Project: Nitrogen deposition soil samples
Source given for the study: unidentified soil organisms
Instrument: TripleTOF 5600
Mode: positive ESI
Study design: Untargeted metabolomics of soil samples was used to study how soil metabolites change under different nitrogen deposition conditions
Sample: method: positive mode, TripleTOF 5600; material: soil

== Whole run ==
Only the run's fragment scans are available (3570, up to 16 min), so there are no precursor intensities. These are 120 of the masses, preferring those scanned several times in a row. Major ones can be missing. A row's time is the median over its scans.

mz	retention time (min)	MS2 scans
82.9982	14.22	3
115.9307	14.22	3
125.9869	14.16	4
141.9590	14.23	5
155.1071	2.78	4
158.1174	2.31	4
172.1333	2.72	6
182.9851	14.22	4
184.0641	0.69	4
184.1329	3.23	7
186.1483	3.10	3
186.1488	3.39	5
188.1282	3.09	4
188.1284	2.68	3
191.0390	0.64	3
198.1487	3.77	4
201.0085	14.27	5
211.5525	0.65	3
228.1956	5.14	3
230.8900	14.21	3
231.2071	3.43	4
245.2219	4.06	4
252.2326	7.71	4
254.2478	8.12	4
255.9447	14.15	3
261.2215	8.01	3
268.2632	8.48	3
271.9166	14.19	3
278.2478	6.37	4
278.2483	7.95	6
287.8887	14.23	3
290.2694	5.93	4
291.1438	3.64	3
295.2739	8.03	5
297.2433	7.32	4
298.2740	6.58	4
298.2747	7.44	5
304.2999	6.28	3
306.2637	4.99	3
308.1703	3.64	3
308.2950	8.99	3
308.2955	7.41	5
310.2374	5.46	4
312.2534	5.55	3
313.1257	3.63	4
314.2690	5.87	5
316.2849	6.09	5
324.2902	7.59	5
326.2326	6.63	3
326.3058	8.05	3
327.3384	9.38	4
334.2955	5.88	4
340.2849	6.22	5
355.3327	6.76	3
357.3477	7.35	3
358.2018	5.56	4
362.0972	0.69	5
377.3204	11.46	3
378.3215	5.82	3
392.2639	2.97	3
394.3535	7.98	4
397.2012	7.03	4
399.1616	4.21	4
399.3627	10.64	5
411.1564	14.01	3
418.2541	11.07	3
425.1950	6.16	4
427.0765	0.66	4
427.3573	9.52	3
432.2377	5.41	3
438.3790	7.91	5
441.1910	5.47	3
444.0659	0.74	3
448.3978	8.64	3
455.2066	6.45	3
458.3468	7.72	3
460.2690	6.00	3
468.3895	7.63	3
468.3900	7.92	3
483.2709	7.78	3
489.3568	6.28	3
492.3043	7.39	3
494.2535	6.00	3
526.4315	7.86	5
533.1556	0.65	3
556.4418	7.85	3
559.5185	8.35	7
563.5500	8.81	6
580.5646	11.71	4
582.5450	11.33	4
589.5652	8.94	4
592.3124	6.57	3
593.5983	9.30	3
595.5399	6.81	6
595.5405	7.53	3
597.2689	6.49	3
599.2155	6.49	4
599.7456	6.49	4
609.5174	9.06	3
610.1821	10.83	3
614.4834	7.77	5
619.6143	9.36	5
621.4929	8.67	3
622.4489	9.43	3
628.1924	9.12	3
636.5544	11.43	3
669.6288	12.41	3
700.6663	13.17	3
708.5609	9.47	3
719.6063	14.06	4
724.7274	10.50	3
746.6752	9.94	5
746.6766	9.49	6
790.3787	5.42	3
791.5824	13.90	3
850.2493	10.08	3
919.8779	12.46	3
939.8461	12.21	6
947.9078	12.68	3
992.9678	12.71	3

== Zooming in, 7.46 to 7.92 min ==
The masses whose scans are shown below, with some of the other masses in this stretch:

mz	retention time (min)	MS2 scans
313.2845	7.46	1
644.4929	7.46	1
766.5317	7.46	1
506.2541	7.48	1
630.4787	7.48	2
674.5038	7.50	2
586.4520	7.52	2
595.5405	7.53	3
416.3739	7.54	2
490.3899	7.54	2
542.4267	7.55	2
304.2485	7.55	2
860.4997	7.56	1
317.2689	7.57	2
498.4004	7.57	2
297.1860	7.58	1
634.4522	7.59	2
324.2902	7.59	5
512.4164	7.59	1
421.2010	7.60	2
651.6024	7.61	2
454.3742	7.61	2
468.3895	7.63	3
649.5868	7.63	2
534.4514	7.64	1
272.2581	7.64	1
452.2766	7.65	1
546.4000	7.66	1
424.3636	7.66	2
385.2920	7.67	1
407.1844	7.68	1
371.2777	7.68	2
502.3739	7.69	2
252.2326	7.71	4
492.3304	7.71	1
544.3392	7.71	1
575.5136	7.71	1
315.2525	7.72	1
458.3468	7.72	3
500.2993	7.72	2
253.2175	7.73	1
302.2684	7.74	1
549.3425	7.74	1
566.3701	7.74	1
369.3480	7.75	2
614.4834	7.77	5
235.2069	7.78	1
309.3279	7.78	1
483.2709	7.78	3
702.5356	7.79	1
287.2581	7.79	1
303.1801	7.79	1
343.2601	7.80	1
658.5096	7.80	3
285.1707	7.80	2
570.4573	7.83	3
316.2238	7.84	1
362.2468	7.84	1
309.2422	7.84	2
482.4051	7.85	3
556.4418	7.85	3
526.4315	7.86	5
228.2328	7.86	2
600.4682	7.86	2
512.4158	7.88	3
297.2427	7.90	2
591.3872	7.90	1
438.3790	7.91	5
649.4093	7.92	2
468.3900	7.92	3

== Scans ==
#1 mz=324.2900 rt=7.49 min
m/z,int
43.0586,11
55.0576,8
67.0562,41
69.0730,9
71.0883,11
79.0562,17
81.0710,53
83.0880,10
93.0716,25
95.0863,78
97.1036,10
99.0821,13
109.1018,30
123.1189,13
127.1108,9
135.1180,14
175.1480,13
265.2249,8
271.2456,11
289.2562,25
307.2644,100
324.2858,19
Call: Composition C20H38NO2+; not identified further. This scan alone may not settle the call. (p = 0.95).
Peak assignments:
  81.0710 C6H9+
  95.0863 C7H11+
  109.1018 C8H13+
  127.1108 C8H15O+
  135.1180 C10H15+
  175.1480 C13H19+
  307.2644 C20H35O2+ loss of NH3

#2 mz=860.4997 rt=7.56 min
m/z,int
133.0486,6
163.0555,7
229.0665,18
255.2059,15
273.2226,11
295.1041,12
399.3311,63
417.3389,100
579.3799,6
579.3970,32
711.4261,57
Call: Composition C43H74NO16+; not identified further. (p = 0.92).
Peak assignments:
  133.0486 C5H9O4+
  163.0555 C13H7+
  229.0665 C17H9O+
  273.2226 C19H29O+
  295.1041 C11H19O9+
  417.3389 C27H45O3+
  711.4261 C38H63O12+

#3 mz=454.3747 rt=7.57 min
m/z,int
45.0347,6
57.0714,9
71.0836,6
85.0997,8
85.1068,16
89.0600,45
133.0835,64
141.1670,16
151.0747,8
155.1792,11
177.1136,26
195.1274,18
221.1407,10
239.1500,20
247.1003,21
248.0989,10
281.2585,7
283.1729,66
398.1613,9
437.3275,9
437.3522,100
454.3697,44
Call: Composition C23H52NO7+; not identified further. This scan alone may not settle the call.

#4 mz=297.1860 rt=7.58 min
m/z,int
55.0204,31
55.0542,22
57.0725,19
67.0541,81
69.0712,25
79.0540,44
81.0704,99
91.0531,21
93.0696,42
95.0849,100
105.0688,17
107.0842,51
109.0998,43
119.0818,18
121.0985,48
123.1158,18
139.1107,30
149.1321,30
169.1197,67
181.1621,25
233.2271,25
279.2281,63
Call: Ranked ion formulas (unconfirmed): C20H25O2+, score 0.58. If C20H25O2+: assigned ions: 149.1321 C11H17+, 139.1107 C9H15O+, 123.1158 C9H15+, 107.0842 C8H11+, 105.0688 C8H9+, 95.0849 C7H11+, 93.0696 C7H9+, 91.0531 C7H7+, 81.0704 C6H9+, 79.0540 C6H7+, 69.0712 C5H9+, 67.0541 C5H7+, 55.0542 C4H7+.

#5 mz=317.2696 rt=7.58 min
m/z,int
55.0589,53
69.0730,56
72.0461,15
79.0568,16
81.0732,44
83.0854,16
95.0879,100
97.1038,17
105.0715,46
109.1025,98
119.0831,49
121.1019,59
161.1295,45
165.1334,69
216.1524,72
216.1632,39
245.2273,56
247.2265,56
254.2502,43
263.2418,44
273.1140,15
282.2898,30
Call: Likely formula C18H36O4 ([M+H]+, ion C18H37O4+). Much of the strong signal is not assigned to this ion.

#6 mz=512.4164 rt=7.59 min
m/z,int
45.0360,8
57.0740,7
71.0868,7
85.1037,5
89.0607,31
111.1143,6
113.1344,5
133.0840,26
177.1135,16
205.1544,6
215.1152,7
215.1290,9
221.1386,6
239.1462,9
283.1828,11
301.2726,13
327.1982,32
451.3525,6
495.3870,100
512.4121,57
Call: Likely formula C26H54O8 ([M+NH4]+, ion C26H58NO8+). This scan alone may not settle the call. (p = 0.73).
Chance of each structure for C26H54O8 [M+NH4]+:
  0.34 Dodecylheptaglycol, CCCCCCCCCCCCOCCOCCOCCOCCOCCOCCOCCO
  0.66 other
Peak assignments:
  71.0868 C5H11+
  89.0607 C4H9O2+
  177.1135 C8H17O4+
  215.1290 C11H19O4+
  221.1386 C10H21O5+
  495.3870 C26H55O8+ loss of NH3
  512.4121 precursor

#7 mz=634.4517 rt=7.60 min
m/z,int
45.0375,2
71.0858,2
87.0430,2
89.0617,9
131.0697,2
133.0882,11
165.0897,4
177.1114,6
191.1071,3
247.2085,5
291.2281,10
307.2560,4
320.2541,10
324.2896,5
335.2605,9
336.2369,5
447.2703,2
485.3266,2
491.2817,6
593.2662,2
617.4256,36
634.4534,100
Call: Composition C33H64NO10+; not identified further. (p = 1.00). Likely class: Phenol ethers.
Peak assignments:
  71.0858 C5H11+
  87.0430 C4H7O2+
  131.0697 C6H11O3+
  165.0897 C10H13O2+
  177.1114 C8H17O4+
  191.1071 C12H15O2+
  324.2896 C20H38NO2+
  336.2369 C16H34NO6+
  491.2817 C24H43O10+
  617.4256 C33H61O10+ loss of NH3
  634.4534 precursor

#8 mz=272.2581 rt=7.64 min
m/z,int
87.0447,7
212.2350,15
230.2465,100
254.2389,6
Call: [M+H]+ of C16H33NO2; a weak lead is N-dodecyl-N-(2-hydroxyethyl)acetamide, CCCCCCCCCCCCN(CCO)C(C)=O or something close to it. (p = 0.66). Likely class: Carboxylic acids and derivatives.
Peak assignments:
  87.0447 C4H7O2+
  230.2465 C14H32NO+ loss of C2H2O

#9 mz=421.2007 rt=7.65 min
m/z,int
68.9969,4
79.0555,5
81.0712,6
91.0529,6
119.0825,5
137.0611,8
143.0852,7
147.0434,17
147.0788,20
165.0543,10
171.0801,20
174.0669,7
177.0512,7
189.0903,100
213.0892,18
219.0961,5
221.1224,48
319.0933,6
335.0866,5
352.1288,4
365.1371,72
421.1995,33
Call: Likely formula C26H28O5 ([M+H]+, ion C26H29O5+). (p = 0.78). Likely class: Isoflavonoids.
Chance of each structure for C26H28O5 [M+H]+:
  0.07 Kanzonol F, COc1c(CC=C(C)C)c(O)cc2c1C1Oc3cc4c(cc3C1CO2)C=CC(C)(C)O4
  0.05 COc1c(CC=C(C)C)c(O)cc2c1C1Oc3c(ccc4c3C=CC(C)(C)O4)C1CO2
  0.04 COc1c2c(cc3c1C1Oc4cc5c(cc4C1CO3)C=CC(C)(C)O5)OC(C)(C)CC2 (in silico)
  0.84 other
Peak assignments:
  68.9969 C3HO2+
  79.0555 C6H7+
  81.0712 C6H9+
  91.0529 C7H7+
  137.0611 C8H9O2+
  143.0852 C11H11+
  147.0434 C9H7O2+
  165.0543 C9H9O3+
  171.0801 C12H11O+
  189.0903 C12H13O2+
  213.0892 C14H13O2+
  365.1371 C22H21O5+ loss of C4H8
  421.1995 precursor

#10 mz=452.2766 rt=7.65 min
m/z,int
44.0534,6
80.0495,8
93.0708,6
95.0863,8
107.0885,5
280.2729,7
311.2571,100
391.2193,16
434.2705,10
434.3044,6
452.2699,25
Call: lysophosphatidylethanolamine; LPE 16:1; C21H42NO7P; [M+H]+.
Peak assignments:
  80.0495 C5H6N+
  93.0708 C7H9+
  95.0863 C7H11+
  311.2571 C19H35O3+
  434.2705 C21H41NO6P+ loss of H2O

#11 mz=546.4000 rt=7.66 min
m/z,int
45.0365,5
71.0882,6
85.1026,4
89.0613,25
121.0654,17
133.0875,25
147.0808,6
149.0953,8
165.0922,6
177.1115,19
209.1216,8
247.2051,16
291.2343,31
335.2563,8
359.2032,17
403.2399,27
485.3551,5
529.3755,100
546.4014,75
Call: Likely formula C29H52O8 ([M+NH4]+, ion C29H56NO8+). (p = 0.97). Likely class: Benzene and substituted derivatives.
Chance of each structure for C29H52O8 [M+NH4]+:
  0.31 CCCCCCC(C)(C)c1ccc(OCCOCCOCCOCCOCCOCCOCCO)cc1
  0.15 CCCCCCCCCc1ccc(OCCOCCOCCOCCOCCOCCOCCO)cc1
  0.05 CCC(C)CCC(CC)c1ccc(OCCOCCOCCOCCOCCOCCOCCO)cc1
  0.04 CC(C)CCCCCCc1ccc(OCCOCCOCCOCCOCCOCCOCCO)cc1
  0.45 other
Peak assignments:
  85.1026 C6H13+
  121.0654 C8H9O+
  147.0808 C10H11O+
  149.0953 C10H13O+
  165.0922 C10H13O2+
  247.2051 C17H27O+
  291.2343 C19H31O2+
  529.3755 C29H53O8+ loss of NH3
  546.4014 precursor

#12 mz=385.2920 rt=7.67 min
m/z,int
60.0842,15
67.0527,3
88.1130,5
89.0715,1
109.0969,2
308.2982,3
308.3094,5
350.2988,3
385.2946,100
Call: Composition C20H42NaO5+; not identified further. This ion alone may not settle the call.

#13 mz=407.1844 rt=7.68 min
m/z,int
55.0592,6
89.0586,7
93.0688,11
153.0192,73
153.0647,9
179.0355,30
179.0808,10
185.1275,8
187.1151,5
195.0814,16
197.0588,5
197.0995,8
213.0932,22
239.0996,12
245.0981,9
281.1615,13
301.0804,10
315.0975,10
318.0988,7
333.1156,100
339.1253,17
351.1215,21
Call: Neutral losses: C4H8 to 351.1215. By mass alone: 89.0586 C4H9O2+.

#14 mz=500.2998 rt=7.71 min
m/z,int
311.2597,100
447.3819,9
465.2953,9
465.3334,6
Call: Tentative composition C22H47NO9P+. (p = 0.51).
Peak assignments:
  311.2597 C19H35O3+

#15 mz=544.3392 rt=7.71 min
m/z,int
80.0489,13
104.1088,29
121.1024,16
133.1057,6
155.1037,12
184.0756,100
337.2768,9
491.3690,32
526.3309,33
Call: Neutral losses: H2O to 526.3309. By mass alone: 121.1024 C9H13+.

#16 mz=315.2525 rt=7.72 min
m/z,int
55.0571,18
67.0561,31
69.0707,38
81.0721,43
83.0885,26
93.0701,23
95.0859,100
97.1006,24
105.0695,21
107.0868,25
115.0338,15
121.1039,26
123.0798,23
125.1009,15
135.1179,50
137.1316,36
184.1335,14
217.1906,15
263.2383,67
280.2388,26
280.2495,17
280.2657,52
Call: Composition C18H35O4+; not identified further. (p = 0.97).
Peak assignments:
  69.0707 C5H9+
  93.0701 C7H9+
  95.0859 C7H11+
  97.1006 C7H13+
  105.0695 C8H9+
  107.0868 C8H11+
  123.0798 C8H11O+
  135.1179 C10H15+
  137.1316 C10H17+

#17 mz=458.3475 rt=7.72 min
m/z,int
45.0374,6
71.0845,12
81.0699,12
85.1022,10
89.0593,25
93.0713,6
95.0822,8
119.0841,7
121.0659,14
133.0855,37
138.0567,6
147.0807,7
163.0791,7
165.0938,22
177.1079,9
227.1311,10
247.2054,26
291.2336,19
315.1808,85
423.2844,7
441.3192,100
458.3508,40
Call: Likely formula C25H44O6 ([M+NH4]+, ion C25H48NO6+). (p = 0.96). Likely class: Benzene and substituted derivatives.
Chance of each structure for C25H44O6 [M+NH4]+:
  0.50 CCCCCCC(C)(C)c1ccc(OCCOCCOCCOCCOCCO)cc1
  0.06 CCCCCCCCCc1ccc(OCCOCCOCCOCCOCCO)cc1
  0.04 CCC(C)CCC(CC)c1ccc(OCCOCCOCCOCCOCCO)cc1
  0.04 CCCCCC(C)(CC)c1ccc(OCCOCCOCCOCCOCCO)cc1
  0.36 other
Peak assignments:
  71.0845 C5H11+
  81.0699 C6H9+
  85.1022 C6H13+
  93.0713 C7H9+
  121.0659 C8H9O+
  147.0807 C10H11O+
  247.2054 C17H27O+
  315.1808 C16H27O6+
  441.3192 C25H45O6+ loss of NH3
  458.3508 precursor

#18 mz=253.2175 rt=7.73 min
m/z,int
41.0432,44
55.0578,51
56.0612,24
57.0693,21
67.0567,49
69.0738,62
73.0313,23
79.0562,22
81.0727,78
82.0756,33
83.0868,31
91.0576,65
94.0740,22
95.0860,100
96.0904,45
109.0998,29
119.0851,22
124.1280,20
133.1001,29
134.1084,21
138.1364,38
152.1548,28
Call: Tentative composition C16H29O2+. Much of the strong signal is not assigned to this ion.

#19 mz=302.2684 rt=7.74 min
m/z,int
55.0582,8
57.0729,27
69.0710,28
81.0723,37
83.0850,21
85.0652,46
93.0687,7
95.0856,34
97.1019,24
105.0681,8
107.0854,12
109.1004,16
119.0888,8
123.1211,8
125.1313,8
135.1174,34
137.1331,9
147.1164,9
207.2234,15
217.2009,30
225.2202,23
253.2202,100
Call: Likely formula C17H32O3 ([M+NH4]+, ion C17H36NO3+). (p = 0.95). Likely class: Fatty Acyls.
Chance of each structure for C17H32O3 [M+NH4]+:
  0.27 methyl 12-oxohexadecanoate, CCCCC(=O)CCCCCCCCCCC(=O)OC
  0.73 other
Peak assignments:
  69.0710 C5H9+
  83.0850 C6H11+
  85.0652 C5H9O+
  93.0687 C7H9+
  95.0856 C7H11+
  97.1019 C7H13+
  107.0854 C8H11+
  109.1004 C8H13+
  125.1313 C9H17+
  135.1174 C10H15+
  137.1331 C10H17+
  147.1164 C11H15+
  225.2202 C15H29O+ loss of C2H7NO2

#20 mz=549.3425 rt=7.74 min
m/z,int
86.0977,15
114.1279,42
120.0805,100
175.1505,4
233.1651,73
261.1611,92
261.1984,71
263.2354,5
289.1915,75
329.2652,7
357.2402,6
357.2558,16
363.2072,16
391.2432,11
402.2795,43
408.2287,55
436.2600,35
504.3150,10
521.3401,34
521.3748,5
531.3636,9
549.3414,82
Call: Likely formula C32H44N4O4 ([M+H]+, ion C32H45N4O4+). (p = 0.93). Likely class: Carboxylic acids and derivatives.
Peak assignments:
  86.0977 C5H12N+
  114.1279 C7H16N+
  120.0805 C8H10N+
  233.1651 C14H21N2O+
  261.1611 C15H21N2O2+
  261.1984 C16H25N2O+
  289.1915 C17H25N2O2+
  357.2402 C23H33O3+
  363.2072 C23H27N2O2+
  391.2432 C30H31+
  402.2795 C28H36NO+
  408.2287 C24H30N3O3+
  549.3414 precursor

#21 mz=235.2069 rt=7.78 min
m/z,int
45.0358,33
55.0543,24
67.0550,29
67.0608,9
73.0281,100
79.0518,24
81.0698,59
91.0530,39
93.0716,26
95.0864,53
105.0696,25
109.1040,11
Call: Composition C16H27O+; not identified further. (p = 0.98).
Peak assignments:
  55.0543 C4H7+
  67.0550 C5H7+
  81.0698 C6H9+
  91.0530 C7H7+
  95.0864 C7H11+
  105.0696 C8H9+

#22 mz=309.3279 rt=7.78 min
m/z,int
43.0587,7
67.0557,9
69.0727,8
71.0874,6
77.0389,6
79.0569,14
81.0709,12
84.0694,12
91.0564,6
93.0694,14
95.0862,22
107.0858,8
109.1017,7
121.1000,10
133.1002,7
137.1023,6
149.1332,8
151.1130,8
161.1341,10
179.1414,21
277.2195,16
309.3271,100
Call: By mass alone: 109.1017 C8H13+, 107.0858 C8H11+, 95.0862 C7H11+, 81.0709 C6H9+, 77.0389 C6H5+, 67.0557 C5H7+.

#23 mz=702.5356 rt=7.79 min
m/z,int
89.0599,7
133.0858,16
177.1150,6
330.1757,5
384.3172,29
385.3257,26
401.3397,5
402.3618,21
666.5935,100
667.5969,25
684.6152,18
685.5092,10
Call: Tentative composition C35H76NO12+. The call may need more than this one scan. Much of the strong signal is not assigned to this ion.

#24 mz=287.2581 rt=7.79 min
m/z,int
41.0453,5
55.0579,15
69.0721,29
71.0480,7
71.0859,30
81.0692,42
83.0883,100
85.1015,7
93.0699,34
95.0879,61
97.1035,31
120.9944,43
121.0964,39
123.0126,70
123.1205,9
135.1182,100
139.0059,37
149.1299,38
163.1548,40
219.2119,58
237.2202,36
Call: Tentative composition C17H35O3+. Much of the strong signal is not assigned to this ion.

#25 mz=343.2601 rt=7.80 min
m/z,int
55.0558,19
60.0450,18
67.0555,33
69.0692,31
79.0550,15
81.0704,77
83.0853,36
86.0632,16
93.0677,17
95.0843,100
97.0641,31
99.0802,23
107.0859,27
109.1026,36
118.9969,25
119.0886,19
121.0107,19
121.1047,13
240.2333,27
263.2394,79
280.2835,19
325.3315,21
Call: Ranked ion formulas (unconfirmed): C18H35N2O4+, score 0.33. By mass alone: 109.1026 C8H13+, 107.0859 C8H11+, 83.0853 C6H11+, 81.0704 C6H9+, 79.0550 C6H7+, 69.0692 C5H9+, 67.0555 C5H7+, 60.0450 C2H6NO+.

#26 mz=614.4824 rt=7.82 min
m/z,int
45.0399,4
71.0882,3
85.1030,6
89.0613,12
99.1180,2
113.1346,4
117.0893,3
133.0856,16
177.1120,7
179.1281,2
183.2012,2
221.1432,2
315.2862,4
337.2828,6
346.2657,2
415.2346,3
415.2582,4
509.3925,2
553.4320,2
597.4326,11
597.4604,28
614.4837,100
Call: Composition C31H68NO10+; not identified further. This scan alone may not settle the call.

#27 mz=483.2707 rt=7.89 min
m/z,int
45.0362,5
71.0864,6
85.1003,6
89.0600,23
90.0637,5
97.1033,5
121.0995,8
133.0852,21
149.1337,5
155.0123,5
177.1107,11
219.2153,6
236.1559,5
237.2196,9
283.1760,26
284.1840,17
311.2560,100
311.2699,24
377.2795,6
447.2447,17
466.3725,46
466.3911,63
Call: Likely formula C22H43O9P ([M+H]+, ion C22H44O9P+).

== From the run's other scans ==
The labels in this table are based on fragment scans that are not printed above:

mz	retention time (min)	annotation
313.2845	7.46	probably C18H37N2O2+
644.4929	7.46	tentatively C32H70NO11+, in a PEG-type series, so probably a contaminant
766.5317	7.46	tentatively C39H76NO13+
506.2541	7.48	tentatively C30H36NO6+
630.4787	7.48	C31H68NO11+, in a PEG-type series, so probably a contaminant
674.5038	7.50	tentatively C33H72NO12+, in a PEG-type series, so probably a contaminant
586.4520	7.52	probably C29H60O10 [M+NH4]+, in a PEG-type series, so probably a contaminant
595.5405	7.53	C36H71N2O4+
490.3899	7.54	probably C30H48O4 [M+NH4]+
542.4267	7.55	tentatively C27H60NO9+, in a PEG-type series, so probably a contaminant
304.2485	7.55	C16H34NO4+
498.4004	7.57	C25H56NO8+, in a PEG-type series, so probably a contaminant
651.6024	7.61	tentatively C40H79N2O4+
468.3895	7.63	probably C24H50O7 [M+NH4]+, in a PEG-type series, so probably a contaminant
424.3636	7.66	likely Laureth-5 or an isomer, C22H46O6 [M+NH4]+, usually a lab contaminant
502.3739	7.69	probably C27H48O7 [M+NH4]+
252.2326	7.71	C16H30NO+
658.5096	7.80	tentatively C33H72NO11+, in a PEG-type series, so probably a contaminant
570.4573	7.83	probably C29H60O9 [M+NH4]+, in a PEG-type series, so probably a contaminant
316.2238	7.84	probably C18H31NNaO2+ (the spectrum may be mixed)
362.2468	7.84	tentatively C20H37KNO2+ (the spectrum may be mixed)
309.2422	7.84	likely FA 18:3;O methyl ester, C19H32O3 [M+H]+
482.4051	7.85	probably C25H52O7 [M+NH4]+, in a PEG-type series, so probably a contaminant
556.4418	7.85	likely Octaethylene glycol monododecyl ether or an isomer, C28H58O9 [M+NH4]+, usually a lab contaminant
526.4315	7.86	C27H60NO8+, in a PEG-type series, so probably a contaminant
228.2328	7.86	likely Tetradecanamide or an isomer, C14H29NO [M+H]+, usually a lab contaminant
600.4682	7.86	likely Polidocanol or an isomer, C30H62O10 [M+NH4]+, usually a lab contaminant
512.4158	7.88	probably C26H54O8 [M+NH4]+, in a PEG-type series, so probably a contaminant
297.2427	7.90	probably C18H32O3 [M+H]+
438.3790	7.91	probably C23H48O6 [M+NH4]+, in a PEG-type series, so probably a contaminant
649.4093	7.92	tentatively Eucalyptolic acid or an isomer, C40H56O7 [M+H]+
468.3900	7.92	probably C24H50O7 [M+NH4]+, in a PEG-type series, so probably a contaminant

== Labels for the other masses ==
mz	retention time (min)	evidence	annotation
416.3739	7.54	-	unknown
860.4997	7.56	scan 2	C43H74NO16+
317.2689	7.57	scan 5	probably C18H36O4 [M+H]+ (the spectrum may be mixed)
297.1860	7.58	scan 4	unknown
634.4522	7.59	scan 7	C33H64NO10+
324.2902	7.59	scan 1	probably C20H38NO2+
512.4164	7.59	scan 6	probably C26H54O8 [M+NH4]+
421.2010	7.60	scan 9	probably C26H28O5 [M+H]+
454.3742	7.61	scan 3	probably C23H52NO7+, in a PEG-type series, so probably a contaminant
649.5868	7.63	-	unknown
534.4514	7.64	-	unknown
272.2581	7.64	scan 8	tentatively N-dodecyl-N-(2-hydroxyethyl)acetamide or an isomer, C16H33NO2 [M+H]+, usually a lab contaminant
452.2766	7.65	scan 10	LPE 16:1, C21H42NO7P [M+H]+
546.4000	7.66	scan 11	probably C29H52O8 [M+NH4]+
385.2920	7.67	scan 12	probably C20H42NaO5+
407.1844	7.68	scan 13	unknown
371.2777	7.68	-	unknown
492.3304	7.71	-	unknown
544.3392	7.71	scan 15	unknown
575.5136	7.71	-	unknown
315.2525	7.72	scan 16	C18H35O4+
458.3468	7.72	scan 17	probably C25H44O6 [M+NH4]+
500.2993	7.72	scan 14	tentatively C22H47NO9P+
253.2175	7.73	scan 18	tentatively C16H29O2+ (the spectrum may be mixed)
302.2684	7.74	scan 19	probably C17H32O3 [M+NH4]+
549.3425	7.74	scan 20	probably C32H44N4O4 [M+H]+
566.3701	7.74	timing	probably [M+NH4]+ of the molecule that gives 549.3425 (C32H44N4O4)
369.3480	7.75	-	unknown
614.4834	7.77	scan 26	probably C31H68NO10+, in a PEG-type series, so probably a contaminant
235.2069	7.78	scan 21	C16H27O+
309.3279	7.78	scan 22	unknown
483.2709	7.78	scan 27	probably C22H43O9P [M+H]+
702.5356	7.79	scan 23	tentatively C35H76NO12+ (the spectrum may be mixed)
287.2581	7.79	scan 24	tentatively C17H35O3+ (the spectrum may be mixed)
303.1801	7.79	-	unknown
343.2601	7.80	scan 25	unknown
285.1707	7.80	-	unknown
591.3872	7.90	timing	probably [M+K]+ of the molecule that gives 570.4573 (C29H60O9), in a PEG-type series, so probably a contaminant

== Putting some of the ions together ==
- At 7.74 min, 2 masses probably come from one molecule, C32H44N4O4: 549.3425 [M+H]+ and 566.3701 [M+NH4]+.
- At 7.83 min, 2 masses probably come from one molecule, C29H60O9, in a PEG-type series, so probably a contaminant: 570.4573 [M+NH4]+ and 591.3872 [M+K]+.